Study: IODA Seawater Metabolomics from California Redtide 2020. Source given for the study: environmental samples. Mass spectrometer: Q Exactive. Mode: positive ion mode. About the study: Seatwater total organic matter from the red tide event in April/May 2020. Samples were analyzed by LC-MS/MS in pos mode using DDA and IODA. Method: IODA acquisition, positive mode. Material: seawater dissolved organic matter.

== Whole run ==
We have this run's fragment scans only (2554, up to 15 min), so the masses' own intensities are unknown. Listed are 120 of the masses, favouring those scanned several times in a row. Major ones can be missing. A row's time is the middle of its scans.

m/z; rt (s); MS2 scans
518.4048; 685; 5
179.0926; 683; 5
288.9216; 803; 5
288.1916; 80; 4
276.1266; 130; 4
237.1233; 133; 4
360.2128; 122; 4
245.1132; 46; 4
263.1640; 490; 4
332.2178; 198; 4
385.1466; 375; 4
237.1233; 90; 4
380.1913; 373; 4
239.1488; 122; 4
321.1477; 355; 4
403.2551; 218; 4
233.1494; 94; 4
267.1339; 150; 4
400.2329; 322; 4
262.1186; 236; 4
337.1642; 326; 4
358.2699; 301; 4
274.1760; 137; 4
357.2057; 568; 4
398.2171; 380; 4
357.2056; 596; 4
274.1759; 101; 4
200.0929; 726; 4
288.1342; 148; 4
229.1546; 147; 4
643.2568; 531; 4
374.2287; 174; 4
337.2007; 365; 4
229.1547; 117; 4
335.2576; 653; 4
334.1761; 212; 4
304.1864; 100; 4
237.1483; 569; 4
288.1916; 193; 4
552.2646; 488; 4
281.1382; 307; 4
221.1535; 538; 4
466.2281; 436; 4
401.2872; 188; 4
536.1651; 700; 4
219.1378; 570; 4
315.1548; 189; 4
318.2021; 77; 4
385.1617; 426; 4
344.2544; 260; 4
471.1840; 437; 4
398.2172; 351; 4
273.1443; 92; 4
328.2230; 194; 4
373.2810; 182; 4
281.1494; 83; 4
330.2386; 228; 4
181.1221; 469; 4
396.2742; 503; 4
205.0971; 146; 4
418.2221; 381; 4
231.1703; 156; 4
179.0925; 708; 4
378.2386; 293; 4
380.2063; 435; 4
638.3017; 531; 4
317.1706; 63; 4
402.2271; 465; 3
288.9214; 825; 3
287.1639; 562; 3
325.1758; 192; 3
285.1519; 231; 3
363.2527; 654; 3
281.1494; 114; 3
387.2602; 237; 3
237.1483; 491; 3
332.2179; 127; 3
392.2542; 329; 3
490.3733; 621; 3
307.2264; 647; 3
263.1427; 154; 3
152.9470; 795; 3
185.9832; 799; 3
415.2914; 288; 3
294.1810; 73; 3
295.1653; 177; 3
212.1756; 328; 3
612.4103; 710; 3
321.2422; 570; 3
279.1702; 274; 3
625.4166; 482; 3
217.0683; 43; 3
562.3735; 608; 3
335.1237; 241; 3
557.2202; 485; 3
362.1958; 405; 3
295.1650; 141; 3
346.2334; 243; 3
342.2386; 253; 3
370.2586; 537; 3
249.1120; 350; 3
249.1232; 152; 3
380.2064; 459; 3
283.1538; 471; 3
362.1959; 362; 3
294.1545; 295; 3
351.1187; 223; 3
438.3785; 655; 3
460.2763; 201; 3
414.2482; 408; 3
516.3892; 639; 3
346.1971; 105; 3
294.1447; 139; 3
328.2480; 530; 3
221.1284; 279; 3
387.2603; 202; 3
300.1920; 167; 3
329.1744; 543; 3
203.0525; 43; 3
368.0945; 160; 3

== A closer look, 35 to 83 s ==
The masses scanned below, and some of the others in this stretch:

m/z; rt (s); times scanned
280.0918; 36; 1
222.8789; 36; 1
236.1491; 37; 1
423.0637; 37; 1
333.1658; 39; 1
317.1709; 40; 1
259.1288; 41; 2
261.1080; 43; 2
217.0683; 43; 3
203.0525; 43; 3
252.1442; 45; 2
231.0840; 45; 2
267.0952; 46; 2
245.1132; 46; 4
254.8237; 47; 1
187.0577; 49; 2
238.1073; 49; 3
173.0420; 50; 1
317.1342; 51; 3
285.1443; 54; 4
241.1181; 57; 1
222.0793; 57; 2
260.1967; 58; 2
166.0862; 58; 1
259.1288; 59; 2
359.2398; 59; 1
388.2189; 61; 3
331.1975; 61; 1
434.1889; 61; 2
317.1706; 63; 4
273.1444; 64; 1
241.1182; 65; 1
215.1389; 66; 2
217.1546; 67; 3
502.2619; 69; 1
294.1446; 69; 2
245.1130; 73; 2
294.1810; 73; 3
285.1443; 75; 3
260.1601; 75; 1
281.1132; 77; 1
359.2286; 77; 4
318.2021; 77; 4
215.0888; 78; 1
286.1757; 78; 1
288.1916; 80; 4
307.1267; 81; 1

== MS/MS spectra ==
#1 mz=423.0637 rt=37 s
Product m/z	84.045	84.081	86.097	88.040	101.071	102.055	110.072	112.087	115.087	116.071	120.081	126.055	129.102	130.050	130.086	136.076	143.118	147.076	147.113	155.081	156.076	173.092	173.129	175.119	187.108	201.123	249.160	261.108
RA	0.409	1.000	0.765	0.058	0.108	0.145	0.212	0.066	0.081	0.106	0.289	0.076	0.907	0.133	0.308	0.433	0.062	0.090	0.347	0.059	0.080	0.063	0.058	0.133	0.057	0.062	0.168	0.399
Fragments with one fitting formula: 173.129 C8H17N2O2+, 156.076 C6H10N3O2+, 155.081 C7H11N2O2+, 147.113 C6H15N2O2+, 147.076 C5H11N2O3+, 143.118 C7H15N2O+, 136.076 C8H10NO+, 130.086 C6H12NO2+, 130.050 C5H8NO3+, 129.102 C6H13N2O+, 126.055 C6H8NO2+, 120.081 C8H10N+, 116.071 C5H10NO2+, 115.087 C5H11N2O+, 112.087 C5H10N3+, 110.072 C5H8N3+, 102.055 C4H8NO2+, 101.071 C4H9N2O+, 88.040 C3H6NO2+, 86.097 C5H12N+, 84.081 C5H10N+, 84.045 C4H6NO+. Tentative formulas, best first: C13H19N4O8S2+, score 0.40. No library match.

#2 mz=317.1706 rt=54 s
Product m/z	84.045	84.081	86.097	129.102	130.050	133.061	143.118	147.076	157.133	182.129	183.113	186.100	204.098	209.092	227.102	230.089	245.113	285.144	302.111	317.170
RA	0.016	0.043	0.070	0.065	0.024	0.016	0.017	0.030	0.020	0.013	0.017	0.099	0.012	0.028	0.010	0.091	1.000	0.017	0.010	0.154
Ion C14H25N2O6+, likely [M+H]+ of C14H24N2O6; structure open. Class: Carboxylic acids and derivatives.
Annotated peaks: 84.081 = C5H10N+ | 86.097 = C5H12N+ | 129.102 = C6H13N2O+ (C8H12O5 lost) | 245.113 = C10H17N2O5+ (C4H8O lost) | 317.170 = precursor

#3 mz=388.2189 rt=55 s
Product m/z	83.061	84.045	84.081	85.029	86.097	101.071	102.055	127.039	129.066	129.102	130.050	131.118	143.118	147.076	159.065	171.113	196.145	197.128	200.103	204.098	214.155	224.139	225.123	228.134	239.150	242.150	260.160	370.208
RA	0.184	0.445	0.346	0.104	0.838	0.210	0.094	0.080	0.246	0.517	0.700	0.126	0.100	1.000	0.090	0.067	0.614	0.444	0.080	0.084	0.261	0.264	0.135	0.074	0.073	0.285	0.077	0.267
Ion C16H30N5O6+, likely [M+H]+ of C16H29N5O6; structure open. Class: Polypeptides.
Annotated peaks: 83.061 = C4H7N2+ | 84.045 = C4H6NO+ | 84.081 = C5H10N+ | 85.029 = C4H5O2+ | 86.097 = C5H12N+ | 101.071 = C4H9N2O+ | 102.055 = C4H8NO2+ | 127.039 = C6H7O3+ | 129.066 = C5H9N2O2+ | 129.102 = C6H13N2O+ | 130.050 = C5H8NO3+ | 131.118 = C6H15N2O+ | 143.118 = C7H15N2O+ | 147.076 = C5H11N2O3+ | 159.065 = C7H11O4+ | 171.113 = C8H15N2O2+ | 196.145 = C10H18N3O+ (C6H12N2O5 lost) | 197.128 = C10H17N2O2+ (C6H13N3O4 lost) | 200.103 = C8H14N3O3+ (C8H16N2O3 lost) | 204.098 = C7H14N3O4+ (C9H16N2O2 lost) | 214.155 = C10H20N3O2+ (C6H10N2O4 lost) | 224.139 = C11H18N3O2+ (C5H12N2O4 lost) | 225.123 = C11H17N2O3+ (C5H13N3O3 lost) | 228.134 = C10H18N3O3+ (C6H12N2O3 lost) | 242.150 = C11H20N3O3+ (C5H10N2O3 lost) | 260.160 = C11H22N3O4+ (C5H8N2O2 lost) | 370.208 = C16H28N5O5+ (H2O lost)
Candidates for C16H29N5O6 [M+H]+, with the chance of each: 0.43 Gln-Leu-Gln, CC(C)CC(NC(=O)C(N)CCC(N)=O)C(=O)NC(CCC(N)=O)C(=O)O | 0.06 Gln-Ile-Gln, CCC(C)C(NC(=O)C(N)CCC(N)=O)C(=O)NC(CCC(N)=O)C(=O)O | 0.51 not listed

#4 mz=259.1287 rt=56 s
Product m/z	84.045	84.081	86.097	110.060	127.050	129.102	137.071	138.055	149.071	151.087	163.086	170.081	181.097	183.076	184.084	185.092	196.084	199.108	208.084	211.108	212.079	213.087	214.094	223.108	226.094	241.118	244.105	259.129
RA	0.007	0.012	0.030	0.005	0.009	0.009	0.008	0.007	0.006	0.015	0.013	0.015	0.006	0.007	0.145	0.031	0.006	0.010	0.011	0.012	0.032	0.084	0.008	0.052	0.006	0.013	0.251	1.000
Ion C11H19N2O5+, likely [M+H]+ of C11H18N2O5; structure open.
Annotated peaks: 84.081 = C5H10N+ (C6H9NO5 lost) | 86.097 = C5H12N+ (C6H7NO5 lost) | 151.087 = C8H11N2O+ (C3H8O4 lost) | 163.086 = C9H11N2O+ | 170.081 = C8H12NO3+ (C3H7NO2 lost) | 184.084 = C8H12N2O3+• | 185.092 = C8H13N2O3+ (C3H6O2 lost) | 211.108 = C10H15N2O3+ (CH4O2 lost) | 212.079 = C9H12N2O4+• | 213.087 = C9H13N2O4+ (C2H6O lost) | 223.108 = C11H15N2O3+ (2 H2O lost) | 241.118 = C11H17N2O4+ (H2O lost) | 244.105 = C10H16N2O5+• | 259.129 = precursor
Candidates for C11H18N2O5 [M+H]+, with the chance of each: 0.29 aplysiapalythine C, CN=C1CC(O)(CO)CC(NCC(=O)O)=C1OC | 0.06 COC1=C(NC=C(O)CO)CC(O)(CO)CC1=N (in silico) | 0.65 not listed

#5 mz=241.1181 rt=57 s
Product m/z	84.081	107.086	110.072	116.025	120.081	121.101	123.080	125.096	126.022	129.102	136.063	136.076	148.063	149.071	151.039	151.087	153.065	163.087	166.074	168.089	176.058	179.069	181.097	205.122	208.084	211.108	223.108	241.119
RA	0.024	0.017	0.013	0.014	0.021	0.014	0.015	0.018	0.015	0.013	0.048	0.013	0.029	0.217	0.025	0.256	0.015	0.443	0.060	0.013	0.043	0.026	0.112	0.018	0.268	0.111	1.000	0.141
Ion C11H17N2O4+, likely [M+H]+ of C11H16N2O4; structure open. Class: Benzene and substituted derivatives.
Annotated peaks: 149.071 = C8H9N2O+ (C3H8O3 lost) | 151.087 = C8H11N2O+ (C3H6O3 lost) | 163.087 = C9H11N2O+ (C2H6O3 lost) | 181.097 = C9H13N2O2+ (C2H4O2 lost) | 208.084 = C10H12N2O3+• | 211.108 = C10H15N2O3+ (CH2O lost) | 223.108 = C11H15N2O3+ (H2O lost) | 241.119 = precursor

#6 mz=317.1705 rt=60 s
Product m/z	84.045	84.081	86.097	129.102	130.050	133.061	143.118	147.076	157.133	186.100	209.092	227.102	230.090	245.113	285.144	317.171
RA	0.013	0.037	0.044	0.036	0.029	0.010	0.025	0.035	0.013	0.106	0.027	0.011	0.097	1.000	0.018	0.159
Ion C14H25N2O6+, likely [M+H]+ of C14H24N2O6; structure open. Class: Carboxylic acids and derivatives.
Annotated peaks: 86.097 = C5H12N+ | 245.113 = C10H17N2O5+ (C4H8O lost) | 317.171 = precursor

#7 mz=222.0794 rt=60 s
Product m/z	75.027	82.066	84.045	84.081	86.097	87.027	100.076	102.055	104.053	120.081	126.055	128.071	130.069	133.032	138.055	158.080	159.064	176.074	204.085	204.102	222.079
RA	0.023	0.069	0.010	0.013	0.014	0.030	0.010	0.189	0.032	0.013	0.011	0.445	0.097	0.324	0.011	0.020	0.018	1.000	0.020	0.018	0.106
Ion C8H16NO4S+, likely [M+H]+ of C8H15NO4S; structure open.
Annotated peaks: 82.066 = C5H8N+ (C3H8O4S lost) | 102.055 = C4H8NO2+ (C4H8O2S lost) | 128.071 = C6H10NO2+ (C2H6O2S lost) | 130.069 = C6H12NS+ (C2H4O4 lost) | 133.032 = C5H9O2S+ (C3H7NO2 lost) | 176.074 = C7H14NO2S+ (CH2O2 lost) | 222.079 = precursor
Candidates for C8H15NO4S [M+H]+, with the chance of each: 0.49 2-(1-carboxyethylamino)-4-methylsulfanylbutanoic acid, CSCCC(NC(C)C(=O)O)C(=O)O | 0.51 not listed

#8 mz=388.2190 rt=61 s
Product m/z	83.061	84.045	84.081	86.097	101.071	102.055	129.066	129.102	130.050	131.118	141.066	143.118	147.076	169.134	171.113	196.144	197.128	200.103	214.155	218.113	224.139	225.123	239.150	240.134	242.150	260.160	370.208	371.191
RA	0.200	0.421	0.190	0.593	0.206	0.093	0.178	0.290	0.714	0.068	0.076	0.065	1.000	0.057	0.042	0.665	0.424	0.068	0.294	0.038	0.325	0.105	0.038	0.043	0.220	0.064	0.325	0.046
Ion C16H30N5O6+, likely [M+H]+ of C16H29N5O6; structure open. Class: Polypeptides.
Annotated peaks: 83.061 = C4H7N2+ | 84.045 = C4H6NO+ | 84.081 = C5H10N+ | 86.097 = C5H12N+ | 101.071 = C4H9N2O+ | 102.055 = C4H8NO2+ | 129.066 = C5H9N2O2+ | 129.102 = C6H13N2O+ | 130.050 = C5H8NO3+ | 131.118 = C6H15N2O+ | 141.066 = C6H9N2O2+ | 143.118 = C7H15N2O+ | 147.076 = C5H11N2O3+ | 169.134 = C9H17N2O+ | 171.113 = C8H15N2O2+ | 196.144 = C10H18N3O+ (C6H12N2O5 lost) | 197.128 = C10H17N2O2+ (C6H13N3O4 lost) | 200.103 = C8H14N3O3+ (C8H16N2O3 lost) | 214.155 = C10H20N3O2+ (C6H10N2O4 lost) | 224.139 = C11H18N3O2+ (C5H12N2O4 lost) | 225.123 = C11H17N2O3+ (C5H13N3O3 lost) | 240.134 = C11H18N3O3+ (C5H12N2O3 lost) | 242.150 = C11H20N3O3+ (C5H10N2O3 lost) | 260.160 = C11H22N3O4+ (C5H8N2O2 lost) | 370.208 = C16H28N5O5+ (H2O lost)
Candidates for C16H29N5O6 [M+H]+, with the chance of each: 0.43 Gln-Leu-Gln, CC(C)CC(NC(=O)C(N)CCC(N)=O)C(=O)NC(CCC(N)=O)C(=O)O | 0.06 Gln-Ile-Gln, CCC(C)C(NC(=O)C(N)CCC(N)=O)C(=O)NC(CCC(N)=O)C(=O)O | 0.51 not listed

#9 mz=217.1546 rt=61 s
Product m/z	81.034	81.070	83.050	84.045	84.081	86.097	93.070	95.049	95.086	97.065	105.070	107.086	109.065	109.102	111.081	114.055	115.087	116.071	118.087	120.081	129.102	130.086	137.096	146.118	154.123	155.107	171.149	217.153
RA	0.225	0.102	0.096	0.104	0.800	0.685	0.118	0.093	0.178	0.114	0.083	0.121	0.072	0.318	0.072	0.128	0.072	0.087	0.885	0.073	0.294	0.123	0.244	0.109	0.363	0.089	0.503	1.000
Ion C10H21N2O3+, likely [M+H]+ of C10H20N2O3; structure open. Class: Carboxylic acids and derivatives.
Annotated peaks: 81.034 = C5H5O+ | 81.070 = C6H9+ (C4H12N2O3 lost) | 83.050 = C5H7O+ (C5H14N2O2 lost) | 84.045 = C4H6NO+ (C6H15NO2 lost) | 84.081 = C5H10N+ (C5H11NO3 lost) | 86.097 = C5H12N+ (C5H9NO3 lost) | 93.070 = C7H9+ | 95.049 = C6H7O+ | 95.086 = C7H11+ (C3H10N2O3 lost) | 97.065 = C6H9O+ (C4H12N2O2 lost) | 105.070 = C8H9+ | 107.086 = C8H11+ | 109.065 = C7H9O+ | 109.102 = C8H13+ (C2H8N2O3 lost) | 111.081 = C7H11O+ (C3H10N2O2 lost) | 114.055 = C5H8NO2+ (C5H13NO lost) | 115.087 = C5H11N2O+ (C5H10O2 lost) | 116.071 = C5H10NO2+ (C5H11NO lost) | 118.087 = C5H12NO2+ (C5H9NO lost) | 120.081 = C8H10N+ | 129.102 = C6H13N2O+ (C4H8O2 lost) | 130.086 = C6H12NO2+ (C4H9NO lost) | 137.096 = C9H13O+ | 146.118 = C7H16NO2+ (C3H5NO lost) | 154.123 = C9H16NO+ (CH5NO2 lost) | 155.107 = C9H15O2+ (CH6N2O lost) | 171.149 = C9H19N2O+ (CH2O2 lost) | 217.153 = precursor

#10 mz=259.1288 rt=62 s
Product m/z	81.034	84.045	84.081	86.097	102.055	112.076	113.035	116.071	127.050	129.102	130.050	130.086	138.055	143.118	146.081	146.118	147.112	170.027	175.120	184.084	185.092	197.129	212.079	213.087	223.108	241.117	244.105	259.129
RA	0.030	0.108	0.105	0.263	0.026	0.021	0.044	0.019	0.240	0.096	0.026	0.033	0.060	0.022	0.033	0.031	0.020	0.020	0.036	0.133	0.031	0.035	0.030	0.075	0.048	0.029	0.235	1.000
The ion is C11H19N2O5+. May be an in-source fragment.
Annotated peaks: 81.034 = C5H5O+ (C6H14N2O4 lost) | 84.045 = C4H6NO+ (C7H13NO4 lost) | 84.081 = C5H10N+ (C6H9NO5 lost) | 86.097 = C5H12N+ (C6H7NO5 lost) | 102.055 = C4H8NO2+ (C7H11NO3 lost) | 112.076 = C6H10NO+ (C5H9NO4 lost) | 113.035 = C4H5N2O2+ (C7H14O3 lost) | 116.071 = C5H10NO2+ (C6H9NO3 lost) | 127.050 = C5H7N2O2+ (C6H12O3 lost) | 129.102 = C6H13N2O+ (C5H6O4 lost) | 130.050 = C5H8NO3+ (C6H11NO2 lost) | 130.086 = C6H12NO2+ (C5H7NO3 lost) | 138.055 = C7H8NO2+ (C4H11NO3 lost) | 143.118 = C7H15N2O+ (C4H4O4 lost) | 146.081 = C6H12NO3+ (C5H7NO2 lost) | 146.118 = C7H16NO2+ (C4H3NO3 lost) | 147.112 = C6H15N2O2+ (C5H4O3 lost) | 184.084 = C8H12N2O3+• | 185.092 = C8H13N2O3+ (C3H6O2 lost) | 197.129 = C10H17N2O2+ (CH2O3 lost) | 212.079 = C9H12N2O4+• | 213.087 = C9H13N2O4+ (C2H6O lost) | 223.108 = C11H15N2O3+ (2 H2O lost) | 244.105 = C10H16N2O5+• | 259.129 = precursor

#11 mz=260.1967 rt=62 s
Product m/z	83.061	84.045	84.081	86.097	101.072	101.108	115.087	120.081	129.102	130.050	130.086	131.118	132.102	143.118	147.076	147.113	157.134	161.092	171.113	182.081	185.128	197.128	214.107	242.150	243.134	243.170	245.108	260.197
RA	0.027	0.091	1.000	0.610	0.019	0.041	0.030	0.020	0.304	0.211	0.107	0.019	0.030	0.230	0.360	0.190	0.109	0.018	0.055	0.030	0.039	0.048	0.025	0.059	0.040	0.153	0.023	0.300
Ion C12H26N3O3+, likely [M+H]+ of C12H25N3O3; structure open. Class: Carboxylic acids and derivatives.
Annotated peaks: 84.045 = C4H6NO+ (C8H20N2O2 lost) | 84.081 = C5H10N+ (C7H16N2O3 lost) | 86.097 = C5H12N+ (C7H14N2O3 lost) | 101.108 = C5H13N2+ (C7H13NO3 lost) | 129.102 = C6H13N2O+ (C6H13NO2 lost) | 130.050 = C5H8NO3+ (C7H18N2 lost) | 130.086 = C6H12NO2+ (C6H14N2O lost) | 143.118 = C7H15N2O+ (C5H11NO2 lost) | 147.076 = C5H11N2O3+ (C7H15N lost) | 147.113 = C6H15N2O2+ (C6H11NO lost) | 157.134 = C8H17N2O+ (C4H9NO2 lost) | 171.113 = C8H15N2O2+ (C4H11NO lost) | 197.128 = C10H17N2O2+ | 243.170 = C12H23N2O3+ (NH3 lost) | 260.197 = precursor
Candidates for C12H25N3O3 [M+H]+, with the chance of each: 0.13 leucyllysine, CC(C)CC(N)C(=O)NC(CCCCN)C(=O)O | 0.04 isoleucyl-lysine, CCC(C)C(N)C(=O)NC(CCCCN)C(=O)O | 0.83 not listed

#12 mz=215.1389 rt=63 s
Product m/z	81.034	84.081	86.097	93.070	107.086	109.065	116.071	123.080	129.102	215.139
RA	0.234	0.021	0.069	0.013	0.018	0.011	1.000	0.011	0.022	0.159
The ion is C10H19N2O3+. Class: Carboxylic acids and derivatives. May be an in-source fragment.
Annotated peaks: 81.034 = C5H5O+ (C5H14N2O2 lost) | 86.097 = C5H12N+ (C5H7NO3 lost) | 116.071 = C5H10NO2+ (C5H9NO lost) | 215.139 = precursor

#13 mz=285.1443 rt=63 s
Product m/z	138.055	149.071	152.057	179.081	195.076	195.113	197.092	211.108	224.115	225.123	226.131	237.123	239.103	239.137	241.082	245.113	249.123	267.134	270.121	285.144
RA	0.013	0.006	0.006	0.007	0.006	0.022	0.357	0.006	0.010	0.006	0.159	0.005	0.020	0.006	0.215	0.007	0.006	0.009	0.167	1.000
C13H20N2O5, seen as [M+H]+. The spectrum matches Palythene, CC=CNC1=C(OC)C(=NCC(=O)O)CC(O)(CO)C1 (MSI level 2). Alternative with the same formula: CCC=NC1=C(OC)C(=NCC(=O)O)CC(O)(CO)C1. Belongs to Organic acids and derivatives / Carboxylic acids and derivatives.
Annotated peaks: 138.055 = C7H8NO2+ (C6H13NO3 lost) | 179.081 = C9H11N2O2+ (C4H10O3 lost) | 195.113 = C10H15N2O2+ (C3H6O3 lost) | 197.092 = C9H13N2O3+ (C4H8O2 lost) | 226.131 = C11H18N2O3+• | 239.103 = C11H15N2O4+ (C2H6O lost) | 241.082 = C10H13N2O5+ (C3H8 lost) | 267.134 = C13H19N2O4+ (H2O lost) | 270.121 = C12H18N2O5+• | 285.144 = precursor

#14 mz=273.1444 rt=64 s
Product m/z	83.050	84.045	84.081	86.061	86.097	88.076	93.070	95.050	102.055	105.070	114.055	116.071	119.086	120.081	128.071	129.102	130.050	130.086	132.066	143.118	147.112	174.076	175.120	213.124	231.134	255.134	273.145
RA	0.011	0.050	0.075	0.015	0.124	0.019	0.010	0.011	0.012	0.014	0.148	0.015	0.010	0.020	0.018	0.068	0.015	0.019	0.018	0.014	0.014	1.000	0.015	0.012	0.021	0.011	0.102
Ion C12H21N2O5+, likely [M+H]+ of C12H20N2O5; structure open. Class: Carboxylic acids and derivatives.
Annotated peaks: 84.045 = C4H6NO+ (C8H15NO4 lost) | 84.081 = C5H10N+ (C7H11NO5 lost) | 86.097 = C5H12N+ (C7H9NO5 lost) | 114.055 = C5H8NO2+ (C7H13NO3 lost) | 129.102 = C6H13N2O+ (C6H8O4 lost) | 174.076 = C7H12NO4+ (C5H9NO lost) | 273.145 = precursor

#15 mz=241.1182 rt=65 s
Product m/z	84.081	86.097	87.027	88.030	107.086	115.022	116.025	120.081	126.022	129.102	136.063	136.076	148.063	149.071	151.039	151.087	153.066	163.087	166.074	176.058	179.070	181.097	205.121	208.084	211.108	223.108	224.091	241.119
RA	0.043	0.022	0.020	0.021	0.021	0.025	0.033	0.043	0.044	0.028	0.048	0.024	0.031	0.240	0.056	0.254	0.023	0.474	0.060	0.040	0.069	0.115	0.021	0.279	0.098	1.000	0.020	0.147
Ion C11H17N2O4+, likely [M+H]+ of C11H16N2O4; structure open. Class: Benzene and substituted derivatives.
Annotated peaks: 84.081 = C5H10N+ (C6H7NO4 lost) | 120.081 = C8H10N+ (C3H7NO4 lost) | 149.071 = C8H9N2O+ (C3H8O3 lost) | 151.039 = C8H7O3+ (C3H10N2O lost) | 151.087 = C8H11N2O+ (C3H6O3 lost) | 163.087 = C9H11N2O+ (C2H6O3 lost) | 179.070 = C10H11O3+ (CH6N2O lost) | 181.097 = C9H13N2O2+ (C2H4O2 lost) | 208.084 = C10H12N2O3+• | 211.108 = C10H15N2O3+ (CH2O lost) | 223.108 = C11H15N2O3+ (H2O lost) | 241.119 = precursor

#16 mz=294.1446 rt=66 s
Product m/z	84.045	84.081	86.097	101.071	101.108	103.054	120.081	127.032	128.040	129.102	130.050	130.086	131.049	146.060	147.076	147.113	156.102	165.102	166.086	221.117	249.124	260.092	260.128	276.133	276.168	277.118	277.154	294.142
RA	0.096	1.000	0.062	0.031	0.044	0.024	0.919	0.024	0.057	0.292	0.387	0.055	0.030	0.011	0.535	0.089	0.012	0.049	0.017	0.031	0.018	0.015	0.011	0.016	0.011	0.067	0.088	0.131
C14H19N3O4, [M+H]+: Phe-Gln or an isomer (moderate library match). NC(=O)CCC(NC(=O)C(N)Cc1ccccc1)C(=O)O.
Annotated peaks: 84.045 = C4H6NO+ | 84.081 = C5H10N+ | 86.097 = C5H12N+ | 101.071 = C4H9N2O+ (C10H11NO3 lost) | 101.108 = C5H13N2+ (C9H7NO4 lost) | 120.081 = C8H10N+ (C6H10N2O4 lost) | 129.102 = C6H13N2O+ (C8H7NO3 lost) | 130.050 = C5H8NO3+ (C9H12N2O lost) | 130.086 = C6H12NO2+ (C8H8N2O2 lost) | 131.049 = C9H7O+ (C5H13N3O3 lost) | 147.076 = C5H11N2O3+ (C9H9NO lost) | 147.113 = C6H15N2O2+ (C8H5NO2 lost) | 165.102 = C9H13N2O+ (C5H7NO3 lost) | 249.124 = C13H17N2O3+ (CH3NO lost) | 277.118 = C14H17N2O4+ (NH3 lost) | 294.142 = precursor

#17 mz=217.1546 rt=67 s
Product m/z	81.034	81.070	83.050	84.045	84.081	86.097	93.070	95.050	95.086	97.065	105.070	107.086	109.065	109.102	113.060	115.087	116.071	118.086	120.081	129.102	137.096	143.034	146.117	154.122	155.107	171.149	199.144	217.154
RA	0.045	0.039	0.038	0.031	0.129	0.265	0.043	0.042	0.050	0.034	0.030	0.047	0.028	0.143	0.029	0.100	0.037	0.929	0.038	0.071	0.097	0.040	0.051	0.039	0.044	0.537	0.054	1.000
Ion C10H21N2O3+, likely [M+H]+ of C10H20N2O3; structure open. Class: Carboxylic acids and derivatives.
Annotated peaks: 81.034 = C5H5O+ | 81.070 = C6H9+ (C4H12N2O3 lost) | 83.050 = C5H7O+ (C5H14N2O2 lost) | 84.081 = C5H10N+ (C5H11NO3 lost) | 86.097 = C5H12N+ (C5H9NO3 lost) | 93.070 = C7H9+ | 95.050 = C6H7O+ | 95.086 = C7H11+ (C3H10N2O3 lost) | 107.086 = C8H11+ | 109.102 = C8H13+ (C2H8N2O3 lost) | 115.087 = C5H11N2O+ (C5H10O2 lost) | 118.086 = C5H12NO2+ (C5H9NO lost) | 120.081 = C8H10N+ | 129.102 = C6H13N2O+ (C4H8O2 lost) | 137.096 = C9H13O+ | 146.117 = C7H16NO2+ (C3H5NO lost) | 154.122 = C9H16NO+ (CH5NO2 lost) | 155.107 = C9H15O2+ (CH6N2O lost) | 171.149 = C9H19N2O+ (CH2O2 lost) | 199.144 = C10H19N2O2+ (H2O lost) | 217.154 = precursor

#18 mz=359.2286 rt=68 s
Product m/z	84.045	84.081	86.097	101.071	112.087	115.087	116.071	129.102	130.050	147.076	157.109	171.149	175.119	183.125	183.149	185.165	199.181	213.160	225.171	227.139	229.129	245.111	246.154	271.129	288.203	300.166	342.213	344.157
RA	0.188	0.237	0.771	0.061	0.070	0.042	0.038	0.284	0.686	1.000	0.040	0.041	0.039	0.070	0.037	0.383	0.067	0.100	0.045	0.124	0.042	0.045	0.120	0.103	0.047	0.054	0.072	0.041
Ion C16H31N4O5+, likely [M+H]+ of C16H30N4O5; structure open. Class: Polypeptides.
Annotated peaks: 84.045 = C4H6NO+ | 84.081 = C5H10N+ | 86.097 = C5H12N+ | 101.071 = C4H9N2O+ | 112.087 = C5H10N3+ | 115.087 = C5H11N2O+ | 129.102 = C6H13N2O+ | 130.050 = C5H8NO3+ | 147.076 = C5H11N2O3+ | 157.109 = C6H13N4O+ | 171.149 = C9H19N2O+ (C7H12N2O4 lost) | 183.125 = C8H15N4O+ (C8H16O4 lost) | 185.165 = C10H21N2O+ (C6H10N2O4 lost) | 199.181 = C11H23N2O+ (C5H8N2O4 lost) | 213.160 = C11H21N2O2+ (C5H10N2O3 lost) | 225.171 = C11H21N4O+ (C5H10O4 lost) | 227.139 = C11H19N2O3+ (C5H12N2O2 lost) | 271.129 = C12H19N2O5+ (C4H12N2 lost)

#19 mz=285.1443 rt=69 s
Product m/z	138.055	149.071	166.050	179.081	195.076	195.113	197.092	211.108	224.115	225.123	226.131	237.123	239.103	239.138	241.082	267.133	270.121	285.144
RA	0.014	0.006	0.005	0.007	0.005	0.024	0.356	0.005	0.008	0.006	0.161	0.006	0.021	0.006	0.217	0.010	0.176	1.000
C13H20N2O5, seen as [M+H]+. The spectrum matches Palythene, C1(=NCC(=O)O)CC(O)(CO)CC(NC=CC)=C1OC (MSI level 2). The spectrum does not separate it from CCC=NC1=C(OC)C(=NCC(=O)O)CC(O)(CO)C1.
Annotated peaks: 138.055 = C7H8NO2+ (C6H13NO3 lost) | 179.081 = C9H11N2O2+ (C4H10O3 lost) | 195.113 = C10H15N2O2+ (C3H6O3 lost) | 197.092 = C9H13N2O3+ (C4H8O2 lost) | 226.131 = C11H18N2O3+• | 239.103 = C11H15N2O4+ (C2H6O lost) | 241.082 = C10H13N2O5+ (C3H8 lost) | 267.133 = C13H19N2O4+ (H2O lost) | 270.121 = C12H18N2O5+• | 285.144 = precursor

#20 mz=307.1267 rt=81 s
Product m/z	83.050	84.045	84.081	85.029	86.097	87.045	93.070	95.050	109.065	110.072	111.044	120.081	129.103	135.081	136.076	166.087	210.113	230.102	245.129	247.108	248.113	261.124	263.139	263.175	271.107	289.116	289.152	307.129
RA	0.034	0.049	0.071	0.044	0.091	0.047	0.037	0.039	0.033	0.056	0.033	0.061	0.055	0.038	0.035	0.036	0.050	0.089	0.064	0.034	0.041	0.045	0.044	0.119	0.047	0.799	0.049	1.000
Neutral losses: H2O to 289.116. Fragments with one fitting formula: 129.103 C6H13N2O+, 120.081 C8H10N+, 110.072 C5H8N3+, 84.045 C4H6NO+. No confident formula. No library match.

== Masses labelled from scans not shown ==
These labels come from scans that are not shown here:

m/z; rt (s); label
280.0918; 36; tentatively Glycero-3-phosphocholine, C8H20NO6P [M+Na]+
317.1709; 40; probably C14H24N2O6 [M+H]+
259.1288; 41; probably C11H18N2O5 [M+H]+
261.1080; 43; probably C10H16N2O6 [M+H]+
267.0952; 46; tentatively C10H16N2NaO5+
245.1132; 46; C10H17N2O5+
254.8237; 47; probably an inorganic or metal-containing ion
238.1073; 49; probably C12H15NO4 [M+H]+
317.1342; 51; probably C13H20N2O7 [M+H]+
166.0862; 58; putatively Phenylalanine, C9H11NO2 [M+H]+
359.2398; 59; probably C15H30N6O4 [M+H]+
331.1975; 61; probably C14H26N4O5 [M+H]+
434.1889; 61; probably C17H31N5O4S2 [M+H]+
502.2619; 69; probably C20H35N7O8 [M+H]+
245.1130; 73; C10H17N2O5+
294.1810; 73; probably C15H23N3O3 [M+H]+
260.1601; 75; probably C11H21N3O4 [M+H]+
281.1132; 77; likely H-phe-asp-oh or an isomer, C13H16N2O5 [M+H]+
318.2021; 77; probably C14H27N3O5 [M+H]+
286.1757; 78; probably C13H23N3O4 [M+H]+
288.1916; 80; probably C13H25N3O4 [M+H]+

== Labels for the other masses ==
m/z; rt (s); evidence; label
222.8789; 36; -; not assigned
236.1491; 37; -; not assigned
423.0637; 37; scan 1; not assigned
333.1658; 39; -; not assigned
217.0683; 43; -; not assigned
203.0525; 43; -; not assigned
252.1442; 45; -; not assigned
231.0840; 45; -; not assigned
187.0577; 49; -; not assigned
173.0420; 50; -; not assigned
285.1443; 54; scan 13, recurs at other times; putatively Palythene or an isomer, C13H20N2O5 [M+H]+ (perhaps background, or a peak's tail)
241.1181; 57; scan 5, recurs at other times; probably C11H16N2O4 [M+H]+ (perhaps background, or a peak's tail)
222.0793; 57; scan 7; probably C8H15NO4S [M+H]+
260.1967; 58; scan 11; probably C12H25N3O3 [M+H]+
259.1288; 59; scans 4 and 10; probably C11H18N2O5 [M+H]+
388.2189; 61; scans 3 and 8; probably C16H29N5O6 [M+H]+
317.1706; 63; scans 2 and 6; probably C14H24N2O6 [M+H]+
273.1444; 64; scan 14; probably C12H20N2O5 [M+H]+
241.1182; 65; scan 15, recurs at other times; probably C11H16N2O4 [M+H]+ (perhaps background, or a peak's tail)
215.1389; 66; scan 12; C10H19N2O3+
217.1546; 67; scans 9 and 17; probably C10H20N2O3 [M+H]+
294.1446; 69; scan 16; tentatively Phe-Gln or an isomer, C14H19N3O4 [M+H]+
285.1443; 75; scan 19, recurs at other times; putatively Palythene or an isomer, C13H20N2O5 [M+H]+ (perhaps background, or a peak's tail)
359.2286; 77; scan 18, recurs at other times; probably C16H30N4O5 [M+H]+ (perhaps background, or a peak's tail)
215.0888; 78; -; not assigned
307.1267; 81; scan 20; not assigned